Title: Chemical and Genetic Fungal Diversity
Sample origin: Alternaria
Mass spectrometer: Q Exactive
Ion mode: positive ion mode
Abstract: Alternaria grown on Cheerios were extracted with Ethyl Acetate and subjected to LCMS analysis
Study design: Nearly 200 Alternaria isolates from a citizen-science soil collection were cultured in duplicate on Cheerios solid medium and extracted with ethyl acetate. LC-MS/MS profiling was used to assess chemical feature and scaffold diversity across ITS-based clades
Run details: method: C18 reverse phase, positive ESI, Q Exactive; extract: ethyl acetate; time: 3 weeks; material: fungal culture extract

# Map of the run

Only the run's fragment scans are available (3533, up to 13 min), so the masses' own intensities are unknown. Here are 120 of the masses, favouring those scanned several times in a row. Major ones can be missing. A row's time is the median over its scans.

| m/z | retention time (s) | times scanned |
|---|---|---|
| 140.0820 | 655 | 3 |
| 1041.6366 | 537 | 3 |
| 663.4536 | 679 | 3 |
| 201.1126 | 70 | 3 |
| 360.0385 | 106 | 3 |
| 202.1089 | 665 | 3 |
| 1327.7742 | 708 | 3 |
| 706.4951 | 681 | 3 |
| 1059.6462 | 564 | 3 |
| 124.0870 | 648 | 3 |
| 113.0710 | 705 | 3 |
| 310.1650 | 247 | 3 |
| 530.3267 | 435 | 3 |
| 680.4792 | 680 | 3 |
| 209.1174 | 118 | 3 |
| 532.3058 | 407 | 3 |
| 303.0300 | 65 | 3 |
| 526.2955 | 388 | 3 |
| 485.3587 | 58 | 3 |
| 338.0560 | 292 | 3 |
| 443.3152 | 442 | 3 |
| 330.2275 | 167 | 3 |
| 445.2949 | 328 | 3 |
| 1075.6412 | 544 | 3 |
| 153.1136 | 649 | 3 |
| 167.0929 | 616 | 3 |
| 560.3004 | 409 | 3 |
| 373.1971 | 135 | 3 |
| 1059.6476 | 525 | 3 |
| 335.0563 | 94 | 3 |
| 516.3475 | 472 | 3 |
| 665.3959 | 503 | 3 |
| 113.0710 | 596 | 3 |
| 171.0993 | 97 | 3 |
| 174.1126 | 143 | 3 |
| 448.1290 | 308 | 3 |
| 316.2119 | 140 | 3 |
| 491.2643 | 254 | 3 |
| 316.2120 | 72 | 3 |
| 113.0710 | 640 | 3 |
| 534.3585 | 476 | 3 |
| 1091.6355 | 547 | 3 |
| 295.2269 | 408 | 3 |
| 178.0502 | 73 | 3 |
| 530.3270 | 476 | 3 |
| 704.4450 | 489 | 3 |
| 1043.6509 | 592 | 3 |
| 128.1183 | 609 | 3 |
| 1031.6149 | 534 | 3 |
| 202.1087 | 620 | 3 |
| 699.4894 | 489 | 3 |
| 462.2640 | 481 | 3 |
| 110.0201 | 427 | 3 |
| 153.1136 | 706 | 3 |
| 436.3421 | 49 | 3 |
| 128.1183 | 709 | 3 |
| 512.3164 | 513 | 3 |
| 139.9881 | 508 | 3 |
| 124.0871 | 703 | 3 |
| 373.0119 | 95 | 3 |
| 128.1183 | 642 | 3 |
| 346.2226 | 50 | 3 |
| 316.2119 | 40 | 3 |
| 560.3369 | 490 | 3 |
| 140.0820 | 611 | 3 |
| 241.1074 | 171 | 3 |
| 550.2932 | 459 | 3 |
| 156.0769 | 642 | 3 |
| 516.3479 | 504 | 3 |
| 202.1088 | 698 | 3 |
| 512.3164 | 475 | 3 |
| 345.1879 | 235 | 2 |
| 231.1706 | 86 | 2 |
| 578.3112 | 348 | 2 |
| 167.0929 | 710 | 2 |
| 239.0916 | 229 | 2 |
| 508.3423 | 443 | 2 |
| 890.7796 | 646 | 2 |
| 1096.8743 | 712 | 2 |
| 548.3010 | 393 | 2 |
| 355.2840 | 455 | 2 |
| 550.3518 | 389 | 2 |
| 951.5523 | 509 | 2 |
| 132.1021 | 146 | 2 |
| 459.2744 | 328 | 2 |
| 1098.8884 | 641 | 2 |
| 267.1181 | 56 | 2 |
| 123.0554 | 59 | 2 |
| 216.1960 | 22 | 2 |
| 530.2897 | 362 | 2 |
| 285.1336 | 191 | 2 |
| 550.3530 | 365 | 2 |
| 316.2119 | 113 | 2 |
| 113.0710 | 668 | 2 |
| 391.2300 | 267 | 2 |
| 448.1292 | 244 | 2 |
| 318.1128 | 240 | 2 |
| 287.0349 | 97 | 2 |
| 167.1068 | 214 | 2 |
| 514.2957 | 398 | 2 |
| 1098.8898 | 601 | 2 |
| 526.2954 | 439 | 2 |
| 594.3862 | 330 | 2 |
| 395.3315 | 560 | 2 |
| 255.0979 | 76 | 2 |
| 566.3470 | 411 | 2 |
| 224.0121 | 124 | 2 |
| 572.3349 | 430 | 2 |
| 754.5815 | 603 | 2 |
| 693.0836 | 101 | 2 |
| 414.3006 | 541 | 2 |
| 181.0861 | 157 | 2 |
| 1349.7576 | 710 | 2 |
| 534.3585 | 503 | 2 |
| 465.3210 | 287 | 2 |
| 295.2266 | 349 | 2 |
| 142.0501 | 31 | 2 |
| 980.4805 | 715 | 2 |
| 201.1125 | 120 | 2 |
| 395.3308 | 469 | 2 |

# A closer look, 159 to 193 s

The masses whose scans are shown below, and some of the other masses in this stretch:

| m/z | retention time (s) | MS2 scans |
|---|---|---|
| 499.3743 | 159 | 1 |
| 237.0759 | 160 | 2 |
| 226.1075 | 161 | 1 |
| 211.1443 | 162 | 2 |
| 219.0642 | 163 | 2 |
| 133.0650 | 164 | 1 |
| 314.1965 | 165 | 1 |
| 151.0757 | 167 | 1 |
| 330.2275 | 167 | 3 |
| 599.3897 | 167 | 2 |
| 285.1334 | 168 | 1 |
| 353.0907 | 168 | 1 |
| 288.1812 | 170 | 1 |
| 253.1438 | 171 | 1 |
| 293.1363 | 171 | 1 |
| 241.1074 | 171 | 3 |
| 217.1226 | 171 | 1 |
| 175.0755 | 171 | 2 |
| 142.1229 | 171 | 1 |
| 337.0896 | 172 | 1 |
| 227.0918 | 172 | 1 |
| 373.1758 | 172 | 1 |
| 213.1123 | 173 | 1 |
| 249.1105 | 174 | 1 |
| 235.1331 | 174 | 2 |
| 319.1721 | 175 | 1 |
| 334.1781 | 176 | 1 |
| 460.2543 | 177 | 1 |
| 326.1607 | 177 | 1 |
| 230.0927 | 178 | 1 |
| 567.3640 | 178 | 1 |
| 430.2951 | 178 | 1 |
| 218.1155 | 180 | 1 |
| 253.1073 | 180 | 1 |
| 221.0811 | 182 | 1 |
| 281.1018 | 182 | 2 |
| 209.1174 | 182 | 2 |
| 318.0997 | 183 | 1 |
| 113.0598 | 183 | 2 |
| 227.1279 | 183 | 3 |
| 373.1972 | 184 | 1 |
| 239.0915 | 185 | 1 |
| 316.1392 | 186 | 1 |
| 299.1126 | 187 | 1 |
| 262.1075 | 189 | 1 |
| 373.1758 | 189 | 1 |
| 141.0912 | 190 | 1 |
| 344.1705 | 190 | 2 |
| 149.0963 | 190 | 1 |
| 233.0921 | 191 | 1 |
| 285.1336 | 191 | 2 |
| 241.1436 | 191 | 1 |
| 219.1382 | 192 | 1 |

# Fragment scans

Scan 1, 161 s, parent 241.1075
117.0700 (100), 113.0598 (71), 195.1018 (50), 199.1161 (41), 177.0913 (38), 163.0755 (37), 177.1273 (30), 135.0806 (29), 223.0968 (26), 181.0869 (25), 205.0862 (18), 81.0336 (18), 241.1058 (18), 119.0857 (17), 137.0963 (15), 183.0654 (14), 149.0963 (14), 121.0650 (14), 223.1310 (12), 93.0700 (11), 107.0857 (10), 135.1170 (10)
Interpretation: C12H17O5+; most likely C12H16O5 as [M+H]+. No structure assigned.
Possible structures for C12H16O5 [M+H]+ (probability):
2-carboxyethyl-5-furanpentanoic acid, O=C(O)CCCCc1ccc(CCC(=O)O)o1, p=18%
3-methyl-5-carboxypropyl-2-furanpropanoic acid, Cc1cc(CCCC(=O)O)oc1CCC(=O)O, p=4%
other, p=78%

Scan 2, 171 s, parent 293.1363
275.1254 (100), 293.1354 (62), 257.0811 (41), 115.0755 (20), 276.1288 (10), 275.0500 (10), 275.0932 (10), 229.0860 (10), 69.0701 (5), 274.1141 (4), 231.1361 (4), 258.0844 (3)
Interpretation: Assigned product ions: 275.1254 C14H20NaO4+, 115.0755 C6H11O2+, 69.0701 C5H9+. C14H22NaO5+; most likely C14H22O5 as [M+Na]+. No structure assigned.

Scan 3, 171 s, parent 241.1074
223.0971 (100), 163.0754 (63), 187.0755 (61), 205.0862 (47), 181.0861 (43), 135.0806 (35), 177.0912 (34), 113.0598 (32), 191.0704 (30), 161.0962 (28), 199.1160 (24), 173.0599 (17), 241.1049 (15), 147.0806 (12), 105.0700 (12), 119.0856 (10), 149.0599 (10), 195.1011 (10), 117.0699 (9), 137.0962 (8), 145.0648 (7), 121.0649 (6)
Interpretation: Peaks explained: 223.0971 C12H15O4+, 205.0862 C12H13O3+, 187.0755 C12H11O2+, 163.0754 C10H11O2+. C12H17O5+; most likely C12H16O5 as [M+H]+. No structure assigned.

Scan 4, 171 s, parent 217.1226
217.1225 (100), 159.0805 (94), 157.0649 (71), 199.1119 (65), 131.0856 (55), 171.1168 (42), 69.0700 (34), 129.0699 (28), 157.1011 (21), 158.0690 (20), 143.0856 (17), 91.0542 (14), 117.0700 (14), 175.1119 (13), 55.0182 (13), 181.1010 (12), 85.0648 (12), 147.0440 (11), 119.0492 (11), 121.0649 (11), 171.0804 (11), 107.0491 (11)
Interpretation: Composition C14H17O2+; not identified further.

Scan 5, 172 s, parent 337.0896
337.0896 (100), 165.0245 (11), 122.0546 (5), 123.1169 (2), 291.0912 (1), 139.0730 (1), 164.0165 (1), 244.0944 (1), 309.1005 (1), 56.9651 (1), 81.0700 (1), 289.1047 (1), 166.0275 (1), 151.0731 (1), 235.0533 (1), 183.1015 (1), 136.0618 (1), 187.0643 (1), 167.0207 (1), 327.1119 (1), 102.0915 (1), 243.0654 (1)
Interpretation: By mass alone: 136.0618 C5H6N5+, 123.1169 C9H15+, 102.0915 C5H12NO+, 81.0700 C6H9+.

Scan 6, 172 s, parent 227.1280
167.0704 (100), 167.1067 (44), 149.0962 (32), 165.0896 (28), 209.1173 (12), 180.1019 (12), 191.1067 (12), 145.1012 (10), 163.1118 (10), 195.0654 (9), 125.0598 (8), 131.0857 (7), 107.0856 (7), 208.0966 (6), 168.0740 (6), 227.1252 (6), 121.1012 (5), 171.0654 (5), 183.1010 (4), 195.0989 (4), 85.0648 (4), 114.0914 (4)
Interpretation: C12H19O4+; most likely C12H18O4 as [M+H]+. No structure assigned.

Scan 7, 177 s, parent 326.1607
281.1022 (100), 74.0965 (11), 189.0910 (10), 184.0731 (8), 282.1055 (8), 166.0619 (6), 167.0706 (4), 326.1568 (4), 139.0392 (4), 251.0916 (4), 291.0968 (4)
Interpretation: Candidate ion formulas, none certain: C16H24NO6+, score 0.31. Mass differences fit C2H7N to 281.1022. By mass alone: 74.0965 C4H12N+.

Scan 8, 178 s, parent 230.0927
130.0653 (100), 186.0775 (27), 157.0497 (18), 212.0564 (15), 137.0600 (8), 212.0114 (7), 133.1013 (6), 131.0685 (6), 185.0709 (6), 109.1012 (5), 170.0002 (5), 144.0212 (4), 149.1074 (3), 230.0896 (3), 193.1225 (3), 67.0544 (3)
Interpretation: Tentative composition C12H12N3O2+.
Possible structures for C12H11N3O2 [M+H]+ (probability):
4-Methoxy(2,2'-bipyridine)-6-carboxaldehyde oxime, COc1cc(C=NO)nc(-c2ccccn2)c1, p=19%
3-amino-9-hydroxy-5,6-dihydro-2H-benzo[f]quinazolin-1-one, Nc1nc2c(c(=O)[nH]1)-c1cc(O)ccc1CC2, p=3%
other, p=78%

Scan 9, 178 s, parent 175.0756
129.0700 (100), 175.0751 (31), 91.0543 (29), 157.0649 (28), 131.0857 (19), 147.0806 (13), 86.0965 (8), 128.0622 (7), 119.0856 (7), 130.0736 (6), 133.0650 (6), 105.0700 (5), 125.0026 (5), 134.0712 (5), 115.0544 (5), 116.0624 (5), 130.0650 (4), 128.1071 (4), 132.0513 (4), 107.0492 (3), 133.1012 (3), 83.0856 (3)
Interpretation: Composition C11H11O2+; not identified further.

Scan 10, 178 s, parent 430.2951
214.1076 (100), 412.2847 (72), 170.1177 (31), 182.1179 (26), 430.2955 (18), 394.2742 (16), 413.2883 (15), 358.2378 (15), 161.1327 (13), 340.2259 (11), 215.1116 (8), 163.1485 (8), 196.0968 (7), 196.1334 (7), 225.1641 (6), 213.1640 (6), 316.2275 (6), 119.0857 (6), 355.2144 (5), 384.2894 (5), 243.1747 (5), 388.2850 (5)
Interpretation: C26H39NO4, [M+H]+, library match (level 2). SMILES CCC(C)c1c(O)c(C(=O)C2C3C(C)CC(C)CC3C=CC2C2(C)OC2C)c(O)n1C

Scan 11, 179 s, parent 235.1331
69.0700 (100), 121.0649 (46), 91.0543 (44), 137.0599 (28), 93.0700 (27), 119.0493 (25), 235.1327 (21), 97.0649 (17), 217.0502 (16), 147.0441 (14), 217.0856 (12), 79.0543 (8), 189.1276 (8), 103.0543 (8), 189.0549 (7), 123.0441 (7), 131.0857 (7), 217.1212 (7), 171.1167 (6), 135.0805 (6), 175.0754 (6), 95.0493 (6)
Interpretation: Composition C14H19O3+; not identified further.

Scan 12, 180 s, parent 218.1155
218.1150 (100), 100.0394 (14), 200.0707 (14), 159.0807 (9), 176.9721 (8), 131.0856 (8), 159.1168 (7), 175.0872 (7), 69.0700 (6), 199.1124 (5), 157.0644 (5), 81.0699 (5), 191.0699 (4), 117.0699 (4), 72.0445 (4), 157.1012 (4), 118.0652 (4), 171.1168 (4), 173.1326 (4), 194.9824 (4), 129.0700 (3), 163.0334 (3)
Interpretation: Composition C11H17NNaO2+; not identified further. Another ion of the same compound would help confirm this.

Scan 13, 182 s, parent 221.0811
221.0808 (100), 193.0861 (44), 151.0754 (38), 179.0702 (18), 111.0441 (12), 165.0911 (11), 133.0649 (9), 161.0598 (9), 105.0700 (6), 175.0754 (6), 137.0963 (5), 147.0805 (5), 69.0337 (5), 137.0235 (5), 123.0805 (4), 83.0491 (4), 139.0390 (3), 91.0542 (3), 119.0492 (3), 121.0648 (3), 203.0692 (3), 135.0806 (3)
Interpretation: Composition C12H13O4+; not identified further.

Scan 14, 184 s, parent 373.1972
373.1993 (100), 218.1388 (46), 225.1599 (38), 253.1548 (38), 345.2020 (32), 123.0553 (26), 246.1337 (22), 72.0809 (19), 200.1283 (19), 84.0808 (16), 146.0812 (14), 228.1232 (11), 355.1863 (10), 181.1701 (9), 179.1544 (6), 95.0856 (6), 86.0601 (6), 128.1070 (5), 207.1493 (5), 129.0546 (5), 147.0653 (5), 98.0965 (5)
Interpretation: C17H29N2O7+; most likely C17H28N2O7 as [M+H]+. No structure assigned.

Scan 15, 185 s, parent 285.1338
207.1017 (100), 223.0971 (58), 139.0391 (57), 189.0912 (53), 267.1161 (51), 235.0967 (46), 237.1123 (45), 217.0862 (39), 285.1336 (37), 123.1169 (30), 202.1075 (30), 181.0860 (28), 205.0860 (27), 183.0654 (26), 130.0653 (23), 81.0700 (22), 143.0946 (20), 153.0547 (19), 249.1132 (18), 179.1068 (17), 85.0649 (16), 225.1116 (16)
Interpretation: C14H21O6+; most likely C14H20O6 as [M+H]+. No structure assigned.

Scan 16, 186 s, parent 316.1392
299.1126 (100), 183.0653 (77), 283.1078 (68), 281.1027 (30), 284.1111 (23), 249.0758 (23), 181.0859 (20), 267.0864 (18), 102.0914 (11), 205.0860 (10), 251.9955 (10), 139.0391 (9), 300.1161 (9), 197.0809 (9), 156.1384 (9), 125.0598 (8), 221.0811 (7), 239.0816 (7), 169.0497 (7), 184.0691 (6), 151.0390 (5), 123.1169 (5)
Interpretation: C14H22NO7+; most likely C14H18O7 as [M+NH4]+. No structure assigned.

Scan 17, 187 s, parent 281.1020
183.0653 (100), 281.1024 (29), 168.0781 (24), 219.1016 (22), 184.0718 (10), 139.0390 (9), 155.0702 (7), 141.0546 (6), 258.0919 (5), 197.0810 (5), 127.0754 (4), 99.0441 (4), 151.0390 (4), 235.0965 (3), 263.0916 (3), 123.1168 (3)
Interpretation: Comes out with scan 16, and the two masses fit one molecule, C14H18O7, as [M+NH4]+ there and [M+H-H2O]+ here. So this ion is probably C14H17O6+.

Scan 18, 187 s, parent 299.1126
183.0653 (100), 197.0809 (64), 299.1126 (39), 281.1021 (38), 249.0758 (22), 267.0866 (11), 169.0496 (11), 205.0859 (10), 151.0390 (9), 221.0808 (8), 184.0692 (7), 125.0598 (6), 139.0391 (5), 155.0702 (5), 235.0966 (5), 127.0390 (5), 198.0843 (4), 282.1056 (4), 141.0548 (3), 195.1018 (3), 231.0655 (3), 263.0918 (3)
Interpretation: Comes out with scan 16, and together they fit one molecule, C14H18O7, as [M+NH4]+ there and [M+H]+ here. So this ion is probably C14H19O7+.

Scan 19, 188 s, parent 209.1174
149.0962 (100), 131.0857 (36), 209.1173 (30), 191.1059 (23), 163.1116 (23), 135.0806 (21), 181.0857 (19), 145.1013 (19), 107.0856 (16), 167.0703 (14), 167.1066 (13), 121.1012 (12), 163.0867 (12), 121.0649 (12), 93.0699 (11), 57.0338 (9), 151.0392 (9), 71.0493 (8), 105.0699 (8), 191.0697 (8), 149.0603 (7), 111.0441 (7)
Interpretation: Composition C12H17O3+; not identified further.

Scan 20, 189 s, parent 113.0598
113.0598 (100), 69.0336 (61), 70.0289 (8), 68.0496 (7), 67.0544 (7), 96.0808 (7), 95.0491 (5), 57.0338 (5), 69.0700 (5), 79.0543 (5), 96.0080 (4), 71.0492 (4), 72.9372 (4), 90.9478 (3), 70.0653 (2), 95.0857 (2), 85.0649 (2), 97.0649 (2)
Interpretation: Composition C6H9O2+; not identified further. May be an in-source fragment.

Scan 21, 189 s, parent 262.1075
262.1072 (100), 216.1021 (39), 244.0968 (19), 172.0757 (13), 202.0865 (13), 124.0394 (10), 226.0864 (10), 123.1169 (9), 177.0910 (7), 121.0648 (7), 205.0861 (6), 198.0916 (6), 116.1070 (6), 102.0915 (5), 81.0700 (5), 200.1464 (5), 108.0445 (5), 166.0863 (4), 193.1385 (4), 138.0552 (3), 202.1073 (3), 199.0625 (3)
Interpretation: Fragments: 244.0968 C14H14NO3+, 216.1021 C13H14NO2+, 172.0757 C11H10NO+. C14H16NO4+; most likely C14H15NO4 as [M+H]+. No structure assigned.

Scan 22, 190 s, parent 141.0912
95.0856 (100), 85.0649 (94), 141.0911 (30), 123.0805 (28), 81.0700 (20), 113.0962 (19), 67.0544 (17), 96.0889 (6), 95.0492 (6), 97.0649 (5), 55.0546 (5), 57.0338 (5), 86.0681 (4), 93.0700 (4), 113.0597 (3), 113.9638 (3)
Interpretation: C8H13O2+; most likely C8H12O2 as [M+H]+. No structure assigned.

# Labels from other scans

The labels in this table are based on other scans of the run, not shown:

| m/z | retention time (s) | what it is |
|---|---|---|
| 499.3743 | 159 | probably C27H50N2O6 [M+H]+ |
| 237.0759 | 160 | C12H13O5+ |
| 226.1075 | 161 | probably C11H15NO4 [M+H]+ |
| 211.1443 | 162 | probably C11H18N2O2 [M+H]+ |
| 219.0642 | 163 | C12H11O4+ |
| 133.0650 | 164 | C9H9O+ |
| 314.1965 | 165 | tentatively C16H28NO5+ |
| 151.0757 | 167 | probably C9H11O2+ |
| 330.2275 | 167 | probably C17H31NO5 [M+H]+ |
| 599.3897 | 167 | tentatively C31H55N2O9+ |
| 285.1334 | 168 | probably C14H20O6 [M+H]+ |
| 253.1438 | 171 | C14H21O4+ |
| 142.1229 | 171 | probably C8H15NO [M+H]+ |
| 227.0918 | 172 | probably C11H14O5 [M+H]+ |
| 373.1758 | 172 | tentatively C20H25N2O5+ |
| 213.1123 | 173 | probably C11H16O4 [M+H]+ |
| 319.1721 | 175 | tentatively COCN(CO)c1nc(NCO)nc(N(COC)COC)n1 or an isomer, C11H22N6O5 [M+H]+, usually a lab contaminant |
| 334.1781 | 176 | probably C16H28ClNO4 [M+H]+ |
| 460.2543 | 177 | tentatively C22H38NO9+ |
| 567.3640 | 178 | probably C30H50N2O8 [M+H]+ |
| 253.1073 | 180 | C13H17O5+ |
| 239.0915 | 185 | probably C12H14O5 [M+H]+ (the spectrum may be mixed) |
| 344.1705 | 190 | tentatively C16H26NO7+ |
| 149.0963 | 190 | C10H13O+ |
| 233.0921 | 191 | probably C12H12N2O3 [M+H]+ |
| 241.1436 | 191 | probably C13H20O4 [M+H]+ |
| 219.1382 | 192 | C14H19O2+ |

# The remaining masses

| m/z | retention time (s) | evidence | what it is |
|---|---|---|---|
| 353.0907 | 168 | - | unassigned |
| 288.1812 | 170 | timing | probably [M+NH4]+ of the molecule that gives 293.1363 (C14H22O5) |
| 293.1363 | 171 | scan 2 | probably C14H22O5 [M+Na]+ |
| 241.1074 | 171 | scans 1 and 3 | probably C12H16O5 [M+H]+ |
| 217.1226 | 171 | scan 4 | C14H17O2+ |
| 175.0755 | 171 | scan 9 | C11H11O2+ |
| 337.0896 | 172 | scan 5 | unassigned |
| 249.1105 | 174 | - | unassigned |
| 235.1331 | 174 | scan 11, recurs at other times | C14H19O3+ (perhaps background, or a peak's tail) |
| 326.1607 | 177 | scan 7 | unassigned |
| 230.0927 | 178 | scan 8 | tentatively C12H12N3O2+ |
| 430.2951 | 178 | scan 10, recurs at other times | putatively CCC(C)c1c(O)c(C(=O)C2C3C(C)CC(C)CC3C=CC2C2(C)OC2C)c(O)n1C, C26H39NO4 [M+H]+ (perhaps background, or a peak's tail) |
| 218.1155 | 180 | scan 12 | probably C11H17NNaO2+ |
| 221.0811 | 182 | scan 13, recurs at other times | C12H13O4+ (perhaps background, or a peak's tail) |
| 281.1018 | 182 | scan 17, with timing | probably [M+H-H2O]+ of the molecule that gives 316.1392 (C14H18O7) |
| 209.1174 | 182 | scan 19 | C12H17O3+ |
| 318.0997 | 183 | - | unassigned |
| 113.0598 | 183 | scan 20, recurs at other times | C6H9O2+ (perhaps background, or a peak's tail) |
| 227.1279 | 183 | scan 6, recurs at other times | probably C12H18O4 [M+H]+ (perhaps background, or a peak's tail) |
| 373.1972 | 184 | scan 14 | probably C17H28N2O7 [M+H]+ |
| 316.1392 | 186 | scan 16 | probably C14H18O7 [M+NH4]+ |
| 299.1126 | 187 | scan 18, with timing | probably [M+H]+ of the molecule that gives 316.1392 (C14H18O7) |
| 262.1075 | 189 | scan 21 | probably C14H15NO4 [M+H]+ |
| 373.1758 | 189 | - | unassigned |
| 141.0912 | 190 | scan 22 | probably C8H12O2 [M+H]+ |
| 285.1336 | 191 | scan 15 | probably C14H20O6 [M+H]+ |

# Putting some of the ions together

- At 171 s, 2 masses probably come from one molecule, C14H22O5: 293.1363 [M+Na]+ and 288.1812 [M+NH4]+.
- At 186 s, 3 masses probably come from one molecule, C14H18O7: 316.1392 [M+NH4]+, 299.1126 [M+H]+ and 281.1018 [M+H-H2O]+.